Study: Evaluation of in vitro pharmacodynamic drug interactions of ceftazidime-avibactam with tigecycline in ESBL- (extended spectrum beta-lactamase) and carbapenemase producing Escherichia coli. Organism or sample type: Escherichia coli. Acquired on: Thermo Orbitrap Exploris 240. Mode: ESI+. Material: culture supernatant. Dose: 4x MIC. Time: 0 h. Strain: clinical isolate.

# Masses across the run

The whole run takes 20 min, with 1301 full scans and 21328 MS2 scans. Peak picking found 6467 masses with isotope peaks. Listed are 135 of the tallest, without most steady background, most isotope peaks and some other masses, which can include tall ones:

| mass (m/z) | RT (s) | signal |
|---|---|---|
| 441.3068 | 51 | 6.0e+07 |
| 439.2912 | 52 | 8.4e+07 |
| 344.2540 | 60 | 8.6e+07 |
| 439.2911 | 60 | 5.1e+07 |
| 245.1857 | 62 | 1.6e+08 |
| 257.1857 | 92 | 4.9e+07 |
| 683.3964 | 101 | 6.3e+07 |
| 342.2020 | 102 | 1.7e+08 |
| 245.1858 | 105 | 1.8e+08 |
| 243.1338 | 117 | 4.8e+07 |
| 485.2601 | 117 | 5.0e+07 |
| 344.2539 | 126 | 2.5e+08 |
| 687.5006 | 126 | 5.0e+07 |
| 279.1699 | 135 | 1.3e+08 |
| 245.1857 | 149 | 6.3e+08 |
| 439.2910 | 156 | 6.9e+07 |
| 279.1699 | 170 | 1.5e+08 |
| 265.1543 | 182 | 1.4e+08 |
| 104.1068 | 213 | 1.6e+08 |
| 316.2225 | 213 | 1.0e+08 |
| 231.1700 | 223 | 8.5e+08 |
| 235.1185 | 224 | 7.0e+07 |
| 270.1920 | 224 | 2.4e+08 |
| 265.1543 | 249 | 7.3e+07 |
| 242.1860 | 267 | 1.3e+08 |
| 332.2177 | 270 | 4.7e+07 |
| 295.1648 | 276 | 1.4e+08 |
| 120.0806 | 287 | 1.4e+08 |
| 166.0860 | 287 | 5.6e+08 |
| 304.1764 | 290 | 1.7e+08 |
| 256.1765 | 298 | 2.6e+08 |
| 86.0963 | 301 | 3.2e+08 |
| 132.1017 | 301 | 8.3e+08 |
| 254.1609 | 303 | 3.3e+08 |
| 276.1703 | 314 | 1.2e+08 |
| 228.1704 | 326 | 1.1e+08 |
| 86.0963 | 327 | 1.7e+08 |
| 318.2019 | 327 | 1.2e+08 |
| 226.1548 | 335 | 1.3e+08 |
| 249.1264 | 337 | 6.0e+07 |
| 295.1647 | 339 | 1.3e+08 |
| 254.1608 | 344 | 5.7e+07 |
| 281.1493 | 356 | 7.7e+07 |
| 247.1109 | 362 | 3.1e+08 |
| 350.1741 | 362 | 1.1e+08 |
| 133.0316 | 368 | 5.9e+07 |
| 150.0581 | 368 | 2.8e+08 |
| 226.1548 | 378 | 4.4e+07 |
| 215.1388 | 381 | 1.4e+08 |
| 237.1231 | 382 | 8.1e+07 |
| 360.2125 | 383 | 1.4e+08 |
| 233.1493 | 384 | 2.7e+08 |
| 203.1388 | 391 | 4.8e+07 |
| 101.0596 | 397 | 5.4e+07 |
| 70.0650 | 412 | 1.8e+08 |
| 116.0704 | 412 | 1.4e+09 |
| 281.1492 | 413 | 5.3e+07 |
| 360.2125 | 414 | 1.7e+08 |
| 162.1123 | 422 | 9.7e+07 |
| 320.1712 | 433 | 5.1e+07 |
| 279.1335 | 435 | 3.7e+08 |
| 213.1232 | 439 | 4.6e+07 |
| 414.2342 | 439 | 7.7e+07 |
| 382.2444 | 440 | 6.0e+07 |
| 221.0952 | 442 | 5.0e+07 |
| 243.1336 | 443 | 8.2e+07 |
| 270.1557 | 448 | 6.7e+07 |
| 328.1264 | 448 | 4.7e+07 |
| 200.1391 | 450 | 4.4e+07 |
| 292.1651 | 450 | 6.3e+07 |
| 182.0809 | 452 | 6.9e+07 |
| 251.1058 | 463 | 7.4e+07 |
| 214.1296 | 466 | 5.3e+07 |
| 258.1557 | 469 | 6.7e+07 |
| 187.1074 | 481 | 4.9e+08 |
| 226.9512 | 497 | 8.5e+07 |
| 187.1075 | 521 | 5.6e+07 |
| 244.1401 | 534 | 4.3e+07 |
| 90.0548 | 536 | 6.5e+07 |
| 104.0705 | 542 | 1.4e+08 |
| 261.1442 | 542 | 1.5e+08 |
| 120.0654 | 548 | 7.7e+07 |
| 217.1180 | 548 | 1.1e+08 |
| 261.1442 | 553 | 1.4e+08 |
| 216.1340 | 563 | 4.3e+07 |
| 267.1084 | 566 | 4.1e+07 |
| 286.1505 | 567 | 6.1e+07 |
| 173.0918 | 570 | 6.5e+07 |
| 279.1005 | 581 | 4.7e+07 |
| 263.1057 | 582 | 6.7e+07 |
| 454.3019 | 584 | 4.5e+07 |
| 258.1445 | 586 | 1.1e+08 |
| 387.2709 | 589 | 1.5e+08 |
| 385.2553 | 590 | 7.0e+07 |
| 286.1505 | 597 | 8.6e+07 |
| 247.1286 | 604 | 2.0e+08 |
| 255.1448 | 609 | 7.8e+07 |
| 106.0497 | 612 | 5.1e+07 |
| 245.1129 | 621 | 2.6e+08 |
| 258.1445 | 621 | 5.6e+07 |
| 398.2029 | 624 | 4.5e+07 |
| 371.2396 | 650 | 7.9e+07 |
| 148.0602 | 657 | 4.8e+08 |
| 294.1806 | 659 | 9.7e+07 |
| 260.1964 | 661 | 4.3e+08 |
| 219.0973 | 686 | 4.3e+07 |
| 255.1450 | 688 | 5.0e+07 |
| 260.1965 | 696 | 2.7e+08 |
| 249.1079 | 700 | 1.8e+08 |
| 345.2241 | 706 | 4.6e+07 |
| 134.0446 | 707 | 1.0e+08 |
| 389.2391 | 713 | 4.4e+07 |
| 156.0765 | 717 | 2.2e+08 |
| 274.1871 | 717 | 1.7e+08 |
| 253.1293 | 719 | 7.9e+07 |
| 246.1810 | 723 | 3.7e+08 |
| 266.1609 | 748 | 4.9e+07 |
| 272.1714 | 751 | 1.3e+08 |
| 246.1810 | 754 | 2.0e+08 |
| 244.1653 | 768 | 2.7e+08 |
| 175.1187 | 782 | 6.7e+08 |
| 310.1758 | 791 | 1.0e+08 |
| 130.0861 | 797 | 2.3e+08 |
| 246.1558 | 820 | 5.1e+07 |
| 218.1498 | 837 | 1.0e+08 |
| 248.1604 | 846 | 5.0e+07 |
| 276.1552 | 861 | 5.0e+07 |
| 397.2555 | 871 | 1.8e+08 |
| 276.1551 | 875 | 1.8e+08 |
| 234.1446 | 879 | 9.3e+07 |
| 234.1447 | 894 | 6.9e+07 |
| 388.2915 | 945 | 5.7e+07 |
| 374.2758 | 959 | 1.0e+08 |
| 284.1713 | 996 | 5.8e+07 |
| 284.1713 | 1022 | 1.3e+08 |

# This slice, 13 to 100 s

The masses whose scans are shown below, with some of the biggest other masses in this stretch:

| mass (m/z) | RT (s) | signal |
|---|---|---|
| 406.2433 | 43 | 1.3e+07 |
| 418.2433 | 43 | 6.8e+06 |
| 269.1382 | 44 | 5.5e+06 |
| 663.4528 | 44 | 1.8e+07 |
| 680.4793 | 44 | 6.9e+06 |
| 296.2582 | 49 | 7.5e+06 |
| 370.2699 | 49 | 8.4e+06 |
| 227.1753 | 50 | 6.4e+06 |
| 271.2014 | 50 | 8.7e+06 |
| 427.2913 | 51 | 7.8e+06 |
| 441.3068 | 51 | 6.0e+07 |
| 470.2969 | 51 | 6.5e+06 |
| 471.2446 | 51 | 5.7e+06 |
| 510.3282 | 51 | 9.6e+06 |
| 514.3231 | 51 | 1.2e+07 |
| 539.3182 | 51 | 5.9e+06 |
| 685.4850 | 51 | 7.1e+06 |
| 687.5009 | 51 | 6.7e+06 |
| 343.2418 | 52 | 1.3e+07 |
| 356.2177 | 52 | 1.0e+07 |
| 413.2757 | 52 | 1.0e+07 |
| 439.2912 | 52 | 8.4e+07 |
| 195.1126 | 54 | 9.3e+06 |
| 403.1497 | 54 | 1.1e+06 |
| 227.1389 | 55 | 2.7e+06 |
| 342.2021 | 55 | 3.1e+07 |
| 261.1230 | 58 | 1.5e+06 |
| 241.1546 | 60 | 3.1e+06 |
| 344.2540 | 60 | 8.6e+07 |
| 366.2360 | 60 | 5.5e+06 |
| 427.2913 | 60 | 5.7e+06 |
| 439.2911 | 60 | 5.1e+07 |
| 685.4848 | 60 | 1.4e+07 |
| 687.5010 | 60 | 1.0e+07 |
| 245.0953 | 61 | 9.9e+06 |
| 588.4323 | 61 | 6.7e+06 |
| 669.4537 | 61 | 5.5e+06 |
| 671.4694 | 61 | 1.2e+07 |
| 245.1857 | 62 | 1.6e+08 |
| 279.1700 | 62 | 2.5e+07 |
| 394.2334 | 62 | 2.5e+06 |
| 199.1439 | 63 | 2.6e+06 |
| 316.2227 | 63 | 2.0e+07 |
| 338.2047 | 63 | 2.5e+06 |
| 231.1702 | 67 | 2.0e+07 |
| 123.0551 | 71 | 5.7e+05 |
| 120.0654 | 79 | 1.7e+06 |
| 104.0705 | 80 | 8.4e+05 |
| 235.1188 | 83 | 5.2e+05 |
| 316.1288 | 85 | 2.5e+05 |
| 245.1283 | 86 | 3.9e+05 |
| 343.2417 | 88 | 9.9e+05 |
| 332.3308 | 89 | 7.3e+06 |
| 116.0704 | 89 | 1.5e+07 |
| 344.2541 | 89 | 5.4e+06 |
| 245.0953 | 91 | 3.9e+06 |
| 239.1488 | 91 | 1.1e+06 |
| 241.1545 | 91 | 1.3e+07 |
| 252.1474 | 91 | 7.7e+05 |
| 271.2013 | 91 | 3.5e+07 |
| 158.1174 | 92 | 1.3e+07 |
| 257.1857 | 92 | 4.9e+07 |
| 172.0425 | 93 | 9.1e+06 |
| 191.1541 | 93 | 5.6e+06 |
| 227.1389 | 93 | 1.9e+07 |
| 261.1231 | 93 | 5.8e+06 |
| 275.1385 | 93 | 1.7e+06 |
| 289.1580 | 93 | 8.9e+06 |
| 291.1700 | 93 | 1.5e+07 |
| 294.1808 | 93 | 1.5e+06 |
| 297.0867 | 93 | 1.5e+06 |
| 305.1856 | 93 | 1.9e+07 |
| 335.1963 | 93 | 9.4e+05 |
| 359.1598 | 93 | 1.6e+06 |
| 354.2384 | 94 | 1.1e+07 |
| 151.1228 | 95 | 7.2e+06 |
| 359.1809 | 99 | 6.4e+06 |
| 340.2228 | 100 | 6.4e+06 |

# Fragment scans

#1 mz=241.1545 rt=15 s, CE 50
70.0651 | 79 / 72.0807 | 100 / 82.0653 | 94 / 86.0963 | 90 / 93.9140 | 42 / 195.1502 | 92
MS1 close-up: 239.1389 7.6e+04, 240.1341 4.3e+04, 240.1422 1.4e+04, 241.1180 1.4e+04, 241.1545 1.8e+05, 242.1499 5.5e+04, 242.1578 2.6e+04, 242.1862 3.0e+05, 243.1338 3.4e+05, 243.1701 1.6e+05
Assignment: Composition C12H21N2O3+; not identified further. Estimated probability 1.00. Class: Carboxylic acids and derivatives.
Fragment ions:
  86.0963 = C5H12N+
  82.0653 = C5H8N+
  72.0807 = C4H10N+
  70.0651 = C4H8N+

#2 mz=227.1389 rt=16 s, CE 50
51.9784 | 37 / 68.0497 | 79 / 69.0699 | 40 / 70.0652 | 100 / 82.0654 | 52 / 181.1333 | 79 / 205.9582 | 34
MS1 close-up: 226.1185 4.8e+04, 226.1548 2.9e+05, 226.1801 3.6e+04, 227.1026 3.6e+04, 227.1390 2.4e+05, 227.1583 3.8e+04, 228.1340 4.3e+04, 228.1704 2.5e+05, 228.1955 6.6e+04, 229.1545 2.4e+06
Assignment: Ion C11H19N2O3+, likely [M+H]+ of C11H18N2O3; structure open. Estimated probability 0.86. Class: Carboxylic acids and derivatives.
Candidates for C11H18N2O3 [M+H]+, with the chance of each:
  CC(C)C(NC(=O)C1=NCCCC1)C(=O)O (in silico): 0.10
  something else: 0.90
Fragment ions:
  181.1333 = C10H17N2O+
  82.0654 = C5H8N+
  70.0652 = C4H8N+
  69.0699 = C5H9+
  68.0497 = C4H6N+

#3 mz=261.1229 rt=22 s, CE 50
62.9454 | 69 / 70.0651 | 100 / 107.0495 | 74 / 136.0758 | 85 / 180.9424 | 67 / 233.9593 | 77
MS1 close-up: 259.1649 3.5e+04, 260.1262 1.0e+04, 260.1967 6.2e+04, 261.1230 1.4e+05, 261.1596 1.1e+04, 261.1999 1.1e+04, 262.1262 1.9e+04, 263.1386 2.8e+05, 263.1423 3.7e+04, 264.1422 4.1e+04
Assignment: [M+H]+ of C14H16N2O3; probably cyclo(tyrosyl-prolyl), O=C1NC(Cc2ccc(O)cc2)C(=O)N2CCCC12 or a near isomer. Estimated probability 0.88. Class: Carboxylic acids and derivatives.
Candidates for C14H16N2O3 [M+H]+, with the chance of each:
  cyclo(tyrosyl-prolyl), O=C1NC(Cc2ccc(O)cc2)C(=O)N2CCCC12: 0.45
  something else: 0.55
Fragment ions:
  136.0758 = C8H10NO+
  107.0495 = C7H7O+
  70.0651 = C4H8N+

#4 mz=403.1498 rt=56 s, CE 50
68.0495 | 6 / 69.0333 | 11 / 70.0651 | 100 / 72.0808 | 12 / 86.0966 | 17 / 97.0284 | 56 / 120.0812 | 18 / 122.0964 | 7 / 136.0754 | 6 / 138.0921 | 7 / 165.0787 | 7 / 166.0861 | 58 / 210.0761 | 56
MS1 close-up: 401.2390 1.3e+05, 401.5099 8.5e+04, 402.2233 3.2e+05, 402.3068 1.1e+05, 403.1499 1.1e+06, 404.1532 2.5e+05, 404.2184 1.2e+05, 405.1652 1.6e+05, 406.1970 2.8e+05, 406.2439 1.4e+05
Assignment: Tentative composition C20H23N2O7+. Estimated probability 0.74. Class: Carboxylic acids and derivatives.
Fragment ions:
  210.0761 = C10H12NO4+
  166.0861 = C9H12NO2+
  138.0921 = C8H12NO+
  136.0754 = C8H10NO+
  122.0964 = C8H12N+
  120.0812 = C8H10N+
  97.0284 = C5H5O2+
  86.0966 = C5H12N+
  72.0808 = C4H10N+
  70.0651 = C4H8N+
  69.0333 = C4H5O+
  68.0495 = C4H6N+

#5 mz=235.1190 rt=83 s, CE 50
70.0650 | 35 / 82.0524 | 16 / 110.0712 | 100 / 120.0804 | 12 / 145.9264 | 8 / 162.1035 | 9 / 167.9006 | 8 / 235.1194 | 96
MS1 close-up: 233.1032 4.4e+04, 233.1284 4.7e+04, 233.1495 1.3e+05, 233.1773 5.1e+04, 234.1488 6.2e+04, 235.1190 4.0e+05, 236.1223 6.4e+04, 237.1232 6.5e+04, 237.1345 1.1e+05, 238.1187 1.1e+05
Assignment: Likely Cyclo(his-pro), O=C1C(Cc2cnc[nH]2)N=C(O)C2CCCN12 (C11H14N4O2, [M+H]+). Estimated probability 0.84. Class: Carboxylic acids and derivatives.
Candidates for C11H14N4O2 [M+H]+, with the chance of each:
  Cyclo(his-pro), O=C1C(Cc2cnc[nH]2)N=C(O)C2CCCN12: 0.84
  something else: 0.16
Fragment ions:
  235.1194 = precursor
  120.0804 = C8H10N+
  110.0712 = C5H8N3+ histidine immonium
  70.0650 = C4H8N+ pyrrolinium (proline/pyrrolidine immonium)

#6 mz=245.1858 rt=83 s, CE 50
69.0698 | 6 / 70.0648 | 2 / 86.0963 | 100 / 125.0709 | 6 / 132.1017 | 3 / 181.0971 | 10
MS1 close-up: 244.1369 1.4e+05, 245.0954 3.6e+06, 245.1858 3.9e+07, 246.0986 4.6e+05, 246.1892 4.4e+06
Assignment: Tentatively H-Leu-Ile-OH, CCC(C)C(NC(=O)C(N)CC(C)C)C(=O)O or a related isomer (C12H24N2O3, [M+H]+). Estimated probability 0.57. Class: Carboxylic acids and derivatives.
Fragment ions:
  125.0709 = C6H9N2O+
  86.0963 = C5H12N+
  69.0698 = C5H9+

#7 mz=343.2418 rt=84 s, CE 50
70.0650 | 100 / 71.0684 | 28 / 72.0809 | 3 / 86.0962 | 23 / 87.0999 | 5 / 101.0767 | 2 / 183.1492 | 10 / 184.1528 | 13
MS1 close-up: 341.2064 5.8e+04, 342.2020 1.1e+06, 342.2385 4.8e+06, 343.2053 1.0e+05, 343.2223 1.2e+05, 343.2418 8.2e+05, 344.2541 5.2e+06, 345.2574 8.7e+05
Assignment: [M+H]+ of C17H31N3O4; probably diprotin A, CCC(C)C(N)C(=O)N1CCCC1C(=O)NC(C(=O)O)C(C)CC or a near isomer. What was isolated is the M+1 isotope of that ion. Estimated probability 0.80.

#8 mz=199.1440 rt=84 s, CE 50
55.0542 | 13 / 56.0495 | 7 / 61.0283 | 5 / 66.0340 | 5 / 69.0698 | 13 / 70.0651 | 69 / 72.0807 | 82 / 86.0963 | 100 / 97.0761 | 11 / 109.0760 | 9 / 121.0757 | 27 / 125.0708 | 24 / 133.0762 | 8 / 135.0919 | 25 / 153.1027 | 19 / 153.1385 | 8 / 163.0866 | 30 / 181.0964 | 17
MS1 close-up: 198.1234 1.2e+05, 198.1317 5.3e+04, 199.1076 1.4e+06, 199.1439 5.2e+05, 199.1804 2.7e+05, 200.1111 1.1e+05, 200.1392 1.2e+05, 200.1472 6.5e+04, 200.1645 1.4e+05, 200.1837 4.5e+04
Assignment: Ion C10H19N2O2+, likely [M+H]+ of C10H18N2O2; structure open. Estimated probability 0.82. The spectrum may be mixed.
Fragment ions:
  153.1385 = C9H17N2+
  153.1027 = C8H13N2O+
  135.0919 = C8H11N2+
  133.0762 = C8H9N2+
  125.0708 = C6H9N2O+
  121.0757 = C7H9N2+
  109.0760 = C6H9N2+
  97.0761 = C5H9N2+
  86.0963 = C5H12N+
  72.0807 = C4H10N+
  70.0651 = C4H8N+
  69.0698 = C5H9+
  66.0340 = C4H4N+
  61.0283 = C2H5O2+
  56.0495 = C3H6N+
  55.0542 = C4H7+

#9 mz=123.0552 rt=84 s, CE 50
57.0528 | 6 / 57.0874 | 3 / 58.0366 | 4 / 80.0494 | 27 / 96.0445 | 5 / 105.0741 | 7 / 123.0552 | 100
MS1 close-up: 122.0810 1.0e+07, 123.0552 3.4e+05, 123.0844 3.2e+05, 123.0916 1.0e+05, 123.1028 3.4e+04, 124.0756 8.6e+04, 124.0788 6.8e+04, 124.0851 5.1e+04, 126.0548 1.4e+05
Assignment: Ion C6H7N2O+, likely [M+H]+ of C6H6N2O; structure open. This scan alone may not settle the call. Estimated probability 0.81. The spectrum may be mixed.
Candidates for C6H6N2O [M+H]+, with the chance of each:
  Nicotinamide, NC(=O)c1cccnc1: 0.39
  Isonicotinamide, NC(=O)c1ccncc1: 0.08
  4H-pyrrolo[1,2-e][1,2,5]oxadiazine, C1=NOc2cccn2C1: 0.08
  something else: 0.45
Fragment ions:
  123.0552 = precursor
  96.0445 = C5H6NO+
  80.0494 = C5H6N+

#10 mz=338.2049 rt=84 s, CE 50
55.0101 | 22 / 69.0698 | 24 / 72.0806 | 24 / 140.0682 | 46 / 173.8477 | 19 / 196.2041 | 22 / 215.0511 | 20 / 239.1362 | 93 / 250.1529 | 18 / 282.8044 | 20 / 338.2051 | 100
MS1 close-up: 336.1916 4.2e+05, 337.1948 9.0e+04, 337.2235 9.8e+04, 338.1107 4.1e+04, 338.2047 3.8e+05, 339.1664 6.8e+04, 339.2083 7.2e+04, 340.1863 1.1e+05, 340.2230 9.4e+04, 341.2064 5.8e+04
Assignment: Tentative composition C15H29N3NaO4+. Estimated probability 0.83.
Candidates for C15H29N3O4 [M+Na]+, with the chance of each:
  Ile-Ala-Ile, CCC(C)C(N)C(=O)NC(C)C(=O)NC(C(=O)O)C(C)CC: 0.08
  CC(C)C(N)C(=O)NC(C(=O)NC(C(=O)O)C(C)C)C(C)C: 0.07
  Ala-Ile-Ile, CCC(C)C(NC(=O)C(NC(=O)C(C)N)C(C)CC)C(=O)O: 0.06
  Ala-Leu-Ile, CCC(C)C(NC(=O)C(CC(C)C)NC(=O)C(C)N)C(=O)O: 0.04
  something else: 0.75
Fragment ions:
  338.2051 = precursor
  250.1529 = C11H21N3NaO2+
  239.1362 = C10H20N2NaO3+
  140.0682 = C5H11NNaO2+
  72.0806 = C4H10N+
  69.0698 = C5H9+

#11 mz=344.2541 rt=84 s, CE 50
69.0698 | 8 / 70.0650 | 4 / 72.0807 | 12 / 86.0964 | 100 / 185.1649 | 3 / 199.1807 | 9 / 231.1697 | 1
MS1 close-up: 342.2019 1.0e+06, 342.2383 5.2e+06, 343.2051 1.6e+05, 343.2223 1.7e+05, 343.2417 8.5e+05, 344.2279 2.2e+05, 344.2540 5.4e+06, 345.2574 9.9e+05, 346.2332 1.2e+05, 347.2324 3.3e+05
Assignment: Ion C17H34N3O4+, likely [M+H]+ of C17H33N3O4; structure open. Estimated probability 0.97.
Candidates for C17H33N3O4 [M+H]+, with the chance of each:
  Ile-Ile-Val, CCC(C)C(N)C(=O)NC(C(=O)NC(C(=O)O)C(C)C)C(C)CC: 0.18
  Leu-Ile-Val, CCC(C)C(NC(=O)C(N)CC(C)C)C(=O)NC(C(=O)O)C(C)C: 0.07
  Ile-Leu-Val, CCC(C)C(N)C(=O)NC(CC(C)C)C(=O)NC(C(=O)O)C(C)C: 0.07
  Leu-Leu-Val, CC(C)CC(N)C(=O)NC(CC(C)C)C(=O)NC(C(=O)O)C(C)C: 0.05
  something else: 0.63
Fragment ions:
  199.1807 = C11H23N2O+
  86.0964 = C5H12N+
  72.0807 = C4H10N+
  69.0698 = C5H9+

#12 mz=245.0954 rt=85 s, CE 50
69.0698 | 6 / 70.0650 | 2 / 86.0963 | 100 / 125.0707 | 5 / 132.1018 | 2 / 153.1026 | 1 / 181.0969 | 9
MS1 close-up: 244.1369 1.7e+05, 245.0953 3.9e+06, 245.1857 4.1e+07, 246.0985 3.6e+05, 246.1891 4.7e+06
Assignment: Ion C10H17N2O3S+, likely [M+H]+ of C10H16N2O3S; structure open. Estimated probability 0.76. Class: Carboxylic acids and derivatives. The spectrum may be mixed.
Candidates for C10H16N2O3S [M+H]+, with the chance of each:
  Cyclo(L-Pro-OMet), C[S+]([O-])CCC1NC(=O)C2CCCN2C1=O: 0.15
  something else: 0.85
Fragment ions:
  181.0969 = C9H13N2O2+
  125.0707 = C6H9N2O+
  86.0963 = C5H12N+
  69.0698 = C5H9+

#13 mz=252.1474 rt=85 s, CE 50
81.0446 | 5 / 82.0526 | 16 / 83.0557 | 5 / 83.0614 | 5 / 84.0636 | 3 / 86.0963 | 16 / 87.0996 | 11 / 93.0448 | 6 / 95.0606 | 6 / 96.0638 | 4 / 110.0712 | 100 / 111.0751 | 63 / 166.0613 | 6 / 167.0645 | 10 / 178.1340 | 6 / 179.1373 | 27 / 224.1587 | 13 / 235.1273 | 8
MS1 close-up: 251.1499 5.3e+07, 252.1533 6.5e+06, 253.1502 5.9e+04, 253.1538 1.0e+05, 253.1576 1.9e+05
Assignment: Fragments with one fitting formula: 110.0712 C5H8N3+, 95.0606 C5H7N2+, 93.0448 C5H5N2+, 86.0963 C5H12N+, 81.0446 C4H5N2+. No formula scored well. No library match. The spectrum may be mixed.

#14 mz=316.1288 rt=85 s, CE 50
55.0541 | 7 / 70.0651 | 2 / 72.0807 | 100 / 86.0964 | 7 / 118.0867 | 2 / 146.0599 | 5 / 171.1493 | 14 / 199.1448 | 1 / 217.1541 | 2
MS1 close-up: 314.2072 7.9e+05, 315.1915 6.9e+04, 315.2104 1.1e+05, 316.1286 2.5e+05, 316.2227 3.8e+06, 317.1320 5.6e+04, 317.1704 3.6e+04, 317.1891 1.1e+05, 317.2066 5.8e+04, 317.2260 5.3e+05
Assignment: Tentative composition C16H18N3O4+. Estimated probability 0.75. The spectrum may be mixed.
Candidates for C16H17N3O4 [M+H]+, with the chance of each:
  Asperochramide D, O=C1NC(CC2(O)C(=O)Nc3ccccc32)C(=O)N2CCCC12: 0.18
  something else: 0.82
Fragment ions:
  146.0599 = C9H8NO+
  86.0964 = C5H12N+
  72.0807 = C4H10N+
  55.0541 = C4H7+

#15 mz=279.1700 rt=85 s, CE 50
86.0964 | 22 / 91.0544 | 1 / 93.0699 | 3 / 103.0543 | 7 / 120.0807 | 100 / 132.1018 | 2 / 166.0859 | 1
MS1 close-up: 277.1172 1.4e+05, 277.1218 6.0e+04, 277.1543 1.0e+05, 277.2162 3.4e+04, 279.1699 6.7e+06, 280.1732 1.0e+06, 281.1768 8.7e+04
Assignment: Tentatively H-Phe-Leu-OH, CC(C)CC(NC(=O)C(N)Cc1ccccc1)C(=O)O or a related isomer (C15H22N2O3, [M+H]+). Estimated probability 0.55. Class: Carboxylic acids and derivatives.
Fragment ions:
  120.0807 = C8H10N+
  103.0543 = C8H7+
  86.0964 = C5H12N+

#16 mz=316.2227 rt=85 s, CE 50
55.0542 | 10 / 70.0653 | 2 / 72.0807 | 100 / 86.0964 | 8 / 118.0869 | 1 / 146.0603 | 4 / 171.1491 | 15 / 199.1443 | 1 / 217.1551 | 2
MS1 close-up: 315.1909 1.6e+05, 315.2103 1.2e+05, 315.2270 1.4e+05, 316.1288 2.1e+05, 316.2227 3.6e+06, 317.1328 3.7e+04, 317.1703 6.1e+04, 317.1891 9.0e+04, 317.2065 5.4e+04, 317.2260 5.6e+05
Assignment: [M+H]+ of C15H29N3O4; probably CC(C)C(N)C(=O)NC(C(=O)NC(C(=O)O)C(C)C)C(C)C or a near isomer. Estimated probability 0.77. Class: Polypeptides.
Fragment ions:
  171.1491 = C9H19N2O+
  146.0603 = C9H8NO+
  86.0964 = C5H12N+
  72.0807 = C4H10N+
  55.0542 = C4H7+

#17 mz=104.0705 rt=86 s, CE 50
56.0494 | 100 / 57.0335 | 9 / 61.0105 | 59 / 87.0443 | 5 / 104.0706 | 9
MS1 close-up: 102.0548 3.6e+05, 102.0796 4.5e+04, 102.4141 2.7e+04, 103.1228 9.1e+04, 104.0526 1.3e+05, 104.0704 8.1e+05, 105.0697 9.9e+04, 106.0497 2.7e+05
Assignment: Ion C4H10NO2+, likely [M+H]+ of C4H9NO2; structure open. Estimated probability 0.86.
Candidates for C4H9NO2 [M+H]+, with the chance of each:
  (3-aminooxetan-3-yl)methanol, NC1(CO)COC1: 0.11
  something else: 0.89
Fragment ions:
  104.0706 = precursor
  87.0443 = C4H7O2+
  57.0335 = C3H5O+
  56.0494 = C3H6N+

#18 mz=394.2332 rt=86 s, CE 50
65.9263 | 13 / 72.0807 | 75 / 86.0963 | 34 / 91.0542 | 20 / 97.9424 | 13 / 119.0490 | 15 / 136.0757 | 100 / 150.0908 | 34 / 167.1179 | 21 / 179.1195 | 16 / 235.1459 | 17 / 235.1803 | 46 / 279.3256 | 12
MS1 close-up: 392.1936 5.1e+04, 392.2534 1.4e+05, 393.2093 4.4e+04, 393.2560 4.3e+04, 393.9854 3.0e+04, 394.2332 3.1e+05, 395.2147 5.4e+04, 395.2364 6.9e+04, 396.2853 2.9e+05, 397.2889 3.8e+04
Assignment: Tentatively Tyr-Val-Leu, CC(C)CC(NC(=O)C(NC(=O)C(N)Cc1ccc(O)cc1)C(C)C)C(=O)O or a related isomer (C20H31N3O5, [M+H]+). Estimated probability 0.52.
Candidates for C20H31N3O5 [M+H]+, with the chance of each:
  Tyr-Val-Leu, CC(C)CC(NC(=O)C(NC(=O)C(N)Cc1ccc(O)cc1)C(C)C)C(=O)O: 0.25
  Tyr-Val-Ile, CCC(C)C(NC(=O)C(NC(=O)C(N)Cc1ccc(O)cc1)C(C)C)C(=O)O: 0.07
  something else: 0.68
Fragment ions:
  235.1803 = C14H23N2O+
  167.1179 = C9H15N2O+
  150.0908 = C9H12NO+
  136.0757 = C8H10NO+
  119.0490 = C8H7O+
  91.0542 = C7H7+
  86.0963 = C5H12N+
  72.0807 = C4H10N+

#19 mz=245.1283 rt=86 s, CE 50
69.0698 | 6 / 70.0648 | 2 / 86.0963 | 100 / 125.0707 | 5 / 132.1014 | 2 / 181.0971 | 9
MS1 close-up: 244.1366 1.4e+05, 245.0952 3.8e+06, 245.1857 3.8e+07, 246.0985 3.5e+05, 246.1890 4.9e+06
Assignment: Tentatively cyclo(L-Phe-D-Pro), O=C1NC(Cc2ccccc2)C(=O)N2CCCC12 or a related isomer (C14H16N2O2, [M+H]+). Estimated probability 0.64. The spectrum may be mixed.
Candidates for C14H16N2O2 [M+H]+, with the chance of each:
  cyclo(L-Phe-D-Pro), O=C1NC(Cc2ccccc2)C(=O)N2CCCC12: 0.44
  something else: 0.56
Fragment ions:
  181.0971 = C9H13N2O2+
  125.0707 = C6H9N2O+
  86.0963 = C5H12N+
  69.0698 = C5H9+

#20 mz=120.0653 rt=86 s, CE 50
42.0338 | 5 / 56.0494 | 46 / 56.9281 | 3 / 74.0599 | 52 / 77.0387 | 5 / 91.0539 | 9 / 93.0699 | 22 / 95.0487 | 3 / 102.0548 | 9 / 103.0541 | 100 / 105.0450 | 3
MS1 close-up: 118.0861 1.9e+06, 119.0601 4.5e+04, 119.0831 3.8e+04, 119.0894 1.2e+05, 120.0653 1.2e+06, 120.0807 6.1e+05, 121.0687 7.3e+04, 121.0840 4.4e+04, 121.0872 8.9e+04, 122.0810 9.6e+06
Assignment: Composition C4H10NO3+; not identified further.

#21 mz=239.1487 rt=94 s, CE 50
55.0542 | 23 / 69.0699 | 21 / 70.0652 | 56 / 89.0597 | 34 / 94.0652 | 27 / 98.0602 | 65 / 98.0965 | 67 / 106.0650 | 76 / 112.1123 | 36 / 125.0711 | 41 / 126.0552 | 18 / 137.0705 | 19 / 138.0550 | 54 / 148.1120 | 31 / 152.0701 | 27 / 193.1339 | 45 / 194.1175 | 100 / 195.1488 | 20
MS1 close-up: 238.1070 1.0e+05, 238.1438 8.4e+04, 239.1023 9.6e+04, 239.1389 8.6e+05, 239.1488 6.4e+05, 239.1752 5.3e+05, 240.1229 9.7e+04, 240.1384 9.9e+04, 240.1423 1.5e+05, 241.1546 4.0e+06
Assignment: Fragments with one fitting formula: 152.0701 C8H10NO2+, 138.0550 C7H8NO2+, 137.0705 C7H9N2O+, 126.0552 C6H8NO2+, 125.0711 C6H9N2O+, 112.1123 C7H14N+, 106.0650 C7H8N+, 98.0965 C6H12N+, 98.0602 C5H8NO+, 94.0652 C6H8N+, 89.0597 C4H9O2+, 70.0652 C4H8N+. No formula scored well. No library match. The spectrum may be mixed.

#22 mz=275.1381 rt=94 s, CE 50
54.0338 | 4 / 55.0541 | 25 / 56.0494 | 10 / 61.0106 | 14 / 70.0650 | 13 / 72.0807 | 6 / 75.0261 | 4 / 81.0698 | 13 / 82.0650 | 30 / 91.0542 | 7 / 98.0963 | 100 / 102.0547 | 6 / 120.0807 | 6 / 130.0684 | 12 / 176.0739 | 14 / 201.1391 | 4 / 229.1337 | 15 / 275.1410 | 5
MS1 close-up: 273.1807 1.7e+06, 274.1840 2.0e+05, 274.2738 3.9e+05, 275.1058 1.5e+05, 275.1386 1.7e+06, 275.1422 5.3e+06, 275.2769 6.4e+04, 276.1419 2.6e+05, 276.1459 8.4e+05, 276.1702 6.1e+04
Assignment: Ion C15H19N2O3+, likely [M+H]+ of C15H18N2O3; structure open. This scan alone may not settle the call. Estimated probability 0.90. The spectrum may be mixed.
Fragment ions:
  275.1410 = precursor
  229.1337 = C14H17N2O+
  201.1391 = C13H17N2+
  120.0807 = C8H10N+
  102.0547 = C4H8NO2+
  98.0963 = C6H12N+
  91.0542 = C7H7+
  82.0650 = C5H8N+
  81.0698 = C6H9+
  72.0807 = C4H10N+
  70.0650 = C4H8N+
  56.0494 = C3H6N+
  55.0541 = C4H7+
  54.0338 = C3H4N+

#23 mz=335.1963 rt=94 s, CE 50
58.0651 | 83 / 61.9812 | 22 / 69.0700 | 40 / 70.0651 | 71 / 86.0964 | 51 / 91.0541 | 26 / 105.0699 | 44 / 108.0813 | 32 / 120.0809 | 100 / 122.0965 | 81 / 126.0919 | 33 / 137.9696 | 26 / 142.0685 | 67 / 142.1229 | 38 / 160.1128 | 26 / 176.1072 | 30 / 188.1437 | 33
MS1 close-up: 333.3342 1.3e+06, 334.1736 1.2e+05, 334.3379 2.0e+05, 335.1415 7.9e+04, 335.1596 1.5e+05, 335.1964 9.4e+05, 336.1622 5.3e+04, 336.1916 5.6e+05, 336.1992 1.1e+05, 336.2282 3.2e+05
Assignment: Ion C18H27N2O4+, likely [M+H]+ of C18H26N2O4; structure open. Estimated probability 0.81.
Fragment ions:
  188.1437 = C13H18N+
  176.1072 = C11H14NO+
  160.1128 = C11H14N+
  142.1229 = C8H16NO+
  126.0919 = C7H12NO+
  122.0965 = C8H12N+
  120.0809 = C8H10N+
  108.0813 = C7H10N+
  105.0699 = C8H9+
  91.0541 = C7H7+
  86.0964 = C5H12N+
  70.0651 = C4H8N+
  69.0700 = C5H9+
  58.0651 = C3H8N+

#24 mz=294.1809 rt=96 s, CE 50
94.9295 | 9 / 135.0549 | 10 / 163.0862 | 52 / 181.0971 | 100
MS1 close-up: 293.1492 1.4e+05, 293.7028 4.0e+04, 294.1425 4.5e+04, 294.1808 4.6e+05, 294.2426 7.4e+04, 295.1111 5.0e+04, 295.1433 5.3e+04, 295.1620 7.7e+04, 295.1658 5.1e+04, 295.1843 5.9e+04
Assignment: Ion C15H24N3O3+, likely [M+H]+ of C15H23N3O3; structure open. Estimated probability 0.86.
Fragment ions:
  181.0971 = C9H13N2O2+
  163.0862 = C9H11N2O+
  135.0549 = C7H7N2O+

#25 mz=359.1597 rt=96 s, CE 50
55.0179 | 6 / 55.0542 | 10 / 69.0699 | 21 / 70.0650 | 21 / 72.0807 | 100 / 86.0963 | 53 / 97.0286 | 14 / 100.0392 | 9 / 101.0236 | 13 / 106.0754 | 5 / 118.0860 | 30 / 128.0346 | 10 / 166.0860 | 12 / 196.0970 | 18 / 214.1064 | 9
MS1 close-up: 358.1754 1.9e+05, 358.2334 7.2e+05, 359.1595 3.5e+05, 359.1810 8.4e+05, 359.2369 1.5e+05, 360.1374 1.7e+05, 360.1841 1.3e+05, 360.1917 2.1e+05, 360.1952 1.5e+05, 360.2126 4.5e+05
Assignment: Ion C19H23N2O5+, likely [M+H]+ of C19H22N2O5; structure open. Estimated probability 0.89. Class: Carboxylic acids and derivatives. This scan alone may not settle the call. The spectrum may be mixed.
Fragment ions:
  214.1064 = C10H16NO4+
  196.0970 = C10H14NO3+
  166.0860 = C9H12NO2+
  128.0346 = C5H6NO3+
  118.0860 = C5H12NO2+
  101.0236 = C4H5O3+
  100.0392 = C4H6NO2+
  97.0286 = C5H5O2+
  86.0963 = C5H12N+
  72.0807 = C4H10N+
  70.0650 = C4H8N+
  69.0699 = C5H9+
  55.0542 = C4H7+
  55.0179 = C3H3O+

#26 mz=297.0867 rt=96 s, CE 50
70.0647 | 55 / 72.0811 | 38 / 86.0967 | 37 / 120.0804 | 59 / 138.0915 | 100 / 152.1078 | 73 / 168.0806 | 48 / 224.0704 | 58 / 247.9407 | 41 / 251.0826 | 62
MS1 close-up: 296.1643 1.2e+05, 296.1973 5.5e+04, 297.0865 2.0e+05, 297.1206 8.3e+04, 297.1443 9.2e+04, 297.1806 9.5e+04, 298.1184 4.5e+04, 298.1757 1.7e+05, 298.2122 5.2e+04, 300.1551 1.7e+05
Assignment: Ion C16H13N2O4+, likely [M+H]+ of C16H12N2O4; structure open. The spectrum may be mixed.

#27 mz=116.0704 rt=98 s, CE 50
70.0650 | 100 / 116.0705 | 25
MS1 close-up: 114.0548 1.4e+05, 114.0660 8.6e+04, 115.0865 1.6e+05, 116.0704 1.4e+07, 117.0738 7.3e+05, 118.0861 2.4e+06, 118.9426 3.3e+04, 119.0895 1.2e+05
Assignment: Ion C5H10NO2+, likely [M+H]+ of C5H9NO2; structure open. Estimated probability 0.78. Class: Carboxylic acids and derivatives. This scan alone may not settle the call.
Candidates for C5H9NO2 [M+H]+, with the chance of each:
  Proline, O=C(O)C1CCCN1: 0.33
  something else: 0.67
Fragment ions:
  116.0705 = precursor
  70.0650 = C4H8N+

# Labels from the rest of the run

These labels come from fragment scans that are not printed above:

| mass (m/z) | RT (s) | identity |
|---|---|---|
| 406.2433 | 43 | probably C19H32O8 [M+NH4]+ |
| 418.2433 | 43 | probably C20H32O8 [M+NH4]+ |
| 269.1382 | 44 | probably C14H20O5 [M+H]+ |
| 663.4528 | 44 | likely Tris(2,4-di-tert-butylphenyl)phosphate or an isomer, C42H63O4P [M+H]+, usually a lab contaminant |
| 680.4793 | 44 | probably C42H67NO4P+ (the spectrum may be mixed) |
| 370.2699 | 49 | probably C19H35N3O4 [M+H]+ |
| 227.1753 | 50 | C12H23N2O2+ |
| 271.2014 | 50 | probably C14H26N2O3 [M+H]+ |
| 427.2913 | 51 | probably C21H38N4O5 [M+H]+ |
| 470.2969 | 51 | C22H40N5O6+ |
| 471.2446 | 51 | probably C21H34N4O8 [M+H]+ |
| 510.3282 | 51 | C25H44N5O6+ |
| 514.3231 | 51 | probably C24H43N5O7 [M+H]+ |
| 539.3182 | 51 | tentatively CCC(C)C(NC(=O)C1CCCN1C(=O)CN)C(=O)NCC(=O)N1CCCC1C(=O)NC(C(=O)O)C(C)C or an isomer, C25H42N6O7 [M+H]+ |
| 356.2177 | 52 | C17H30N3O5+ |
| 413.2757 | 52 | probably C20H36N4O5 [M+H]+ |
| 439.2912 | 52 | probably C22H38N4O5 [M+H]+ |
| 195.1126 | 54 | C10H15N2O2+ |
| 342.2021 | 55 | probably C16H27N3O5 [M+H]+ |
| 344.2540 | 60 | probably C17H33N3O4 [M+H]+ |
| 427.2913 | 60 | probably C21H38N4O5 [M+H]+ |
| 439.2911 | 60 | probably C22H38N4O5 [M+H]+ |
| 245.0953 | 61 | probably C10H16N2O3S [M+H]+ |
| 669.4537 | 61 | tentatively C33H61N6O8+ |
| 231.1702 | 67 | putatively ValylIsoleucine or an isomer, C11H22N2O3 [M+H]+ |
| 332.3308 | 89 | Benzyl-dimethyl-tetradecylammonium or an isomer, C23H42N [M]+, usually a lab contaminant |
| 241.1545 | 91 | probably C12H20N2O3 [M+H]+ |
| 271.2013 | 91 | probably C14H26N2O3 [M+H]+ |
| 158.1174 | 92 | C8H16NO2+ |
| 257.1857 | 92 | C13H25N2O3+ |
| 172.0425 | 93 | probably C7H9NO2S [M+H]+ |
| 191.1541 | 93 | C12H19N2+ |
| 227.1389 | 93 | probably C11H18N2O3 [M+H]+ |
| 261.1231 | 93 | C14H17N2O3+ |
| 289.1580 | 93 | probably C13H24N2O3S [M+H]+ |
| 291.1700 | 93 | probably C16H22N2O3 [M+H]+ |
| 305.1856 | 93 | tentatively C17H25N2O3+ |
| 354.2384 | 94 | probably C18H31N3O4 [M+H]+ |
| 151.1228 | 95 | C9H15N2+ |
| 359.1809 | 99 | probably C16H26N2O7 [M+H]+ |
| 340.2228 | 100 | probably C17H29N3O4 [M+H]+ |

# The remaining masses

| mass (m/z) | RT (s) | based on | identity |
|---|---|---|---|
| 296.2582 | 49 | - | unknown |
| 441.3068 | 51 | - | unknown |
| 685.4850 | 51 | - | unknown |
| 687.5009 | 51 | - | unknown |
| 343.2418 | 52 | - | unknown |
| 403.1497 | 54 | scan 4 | tentatively C20H23N2O7+ |
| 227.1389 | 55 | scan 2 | probably C11H18N2O3 [M+H]+ |
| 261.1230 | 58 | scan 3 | likely cyclo(tyrosyl-prolyl) or an isomer, C14H16N2O3 [M+H]+ |
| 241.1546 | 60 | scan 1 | C12H21N2O3+ |
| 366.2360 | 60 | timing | probably [M+Na]+ of the molecule that gives 344.2540 (C17H33N3O4) |
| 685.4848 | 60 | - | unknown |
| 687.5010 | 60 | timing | probably [2M+H]+ of the molecule that gives 344.2540 (C17H33N3O4) |
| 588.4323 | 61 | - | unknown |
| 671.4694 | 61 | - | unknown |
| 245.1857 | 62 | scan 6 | tentatively H-Leu-Ile-OH or an isomer, C12H24N2O3 [M+H]+ |
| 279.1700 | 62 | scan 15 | tentatively H-Phe-Leu-OH or an isomer, C15H22N2O3 [M+H]+ |
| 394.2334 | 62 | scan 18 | tentatively Tyr-Val-Leu or an isomer, C20H31N3O5 [M+H]+ |
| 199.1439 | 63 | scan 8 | probably C10H18N2O2 [M+H]+ (the spectrum may be mixed) |
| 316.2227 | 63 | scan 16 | likely CC(C)C(N)C(=O)NC(C(=O)NC(C(=O)O)C(C)C)C(C)C or an isomer, C15H29N3O4 [M+H]+ |
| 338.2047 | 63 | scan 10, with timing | probably [M+Na]+ of the molecule that gives 316.2227 (likely CC(C)C(N)C(=O)NC(C(=O)NC(C(=O)O)C(C)C)C(C)C or an isomer) |
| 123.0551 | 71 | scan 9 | probably C6H6N2O [M+H]+ (the spectrum may be mixed) |
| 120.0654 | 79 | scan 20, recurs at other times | probably C4H10NO3+ (perhaps background, or a peak's tail) |
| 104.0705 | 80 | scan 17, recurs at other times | probably C4H9NO2 [M+H]+ (perhaps background, or a peak's tail) |
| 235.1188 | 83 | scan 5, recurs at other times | likely Cyclo(his-pro), C11H14N4O2 [M+H]+ (perhaps background, or a peak's tail) |
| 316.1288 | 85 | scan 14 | tentatively C16H18N3O4+ (the spectrum may be mixed) |
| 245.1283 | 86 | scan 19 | tentatively cyclo(L-Phe-D-Pro) or an isomer, C14H16N2O2 [M+H]+ (the spectrum may be mixed) |
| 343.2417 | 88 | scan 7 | perhaps an isotope peak of C17H32N3O4+ |
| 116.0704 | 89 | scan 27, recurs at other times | probably C5H9NO2 [M+H]+ (perhaps background, or a peak's tail) |
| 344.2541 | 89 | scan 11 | probably C17H33N3O4 [M+H]+ |
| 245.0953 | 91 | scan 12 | probably C10H16N2O3S [M+H]+ (the spectrum may be mixed) |
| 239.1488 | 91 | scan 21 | unknown |
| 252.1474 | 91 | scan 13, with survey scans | probably an isotope peak of 251.1500 |
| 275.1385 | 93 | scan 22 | probably C15H18N2O3 [M+H]+ (the spectrum may be mixed) |
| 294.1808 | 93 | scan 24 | probably C15H23N3O3 [M+H]+ |
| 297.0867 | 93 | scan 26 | probably C16H12N2O4 [M+H]+ (the spectrum may be mixed) |
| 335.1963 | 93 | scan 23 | probably C18H26N2O4 [M+H]+ |
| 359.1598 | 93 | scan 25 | probably C19H22N2O5 [M+H]+ (the spectrum may be mixed) |

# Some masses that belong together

- At 60 s, 3 masses probably come from one molecule, C17H33N3O4: 344.2540 [M+H]+, 366.2360 [M+Na]+ and 687.5010 [2M+H]+.
- At 63 s, 2 masses probably come from one molecule, likely CC(C)C(N)C(=O)NC(C(=O)NC(C(=O)O)C(C)C)C(C)C or an isomer (C15H29N3O4): 316.2227 [M+H]+ and 338.2047 [M+Na]+.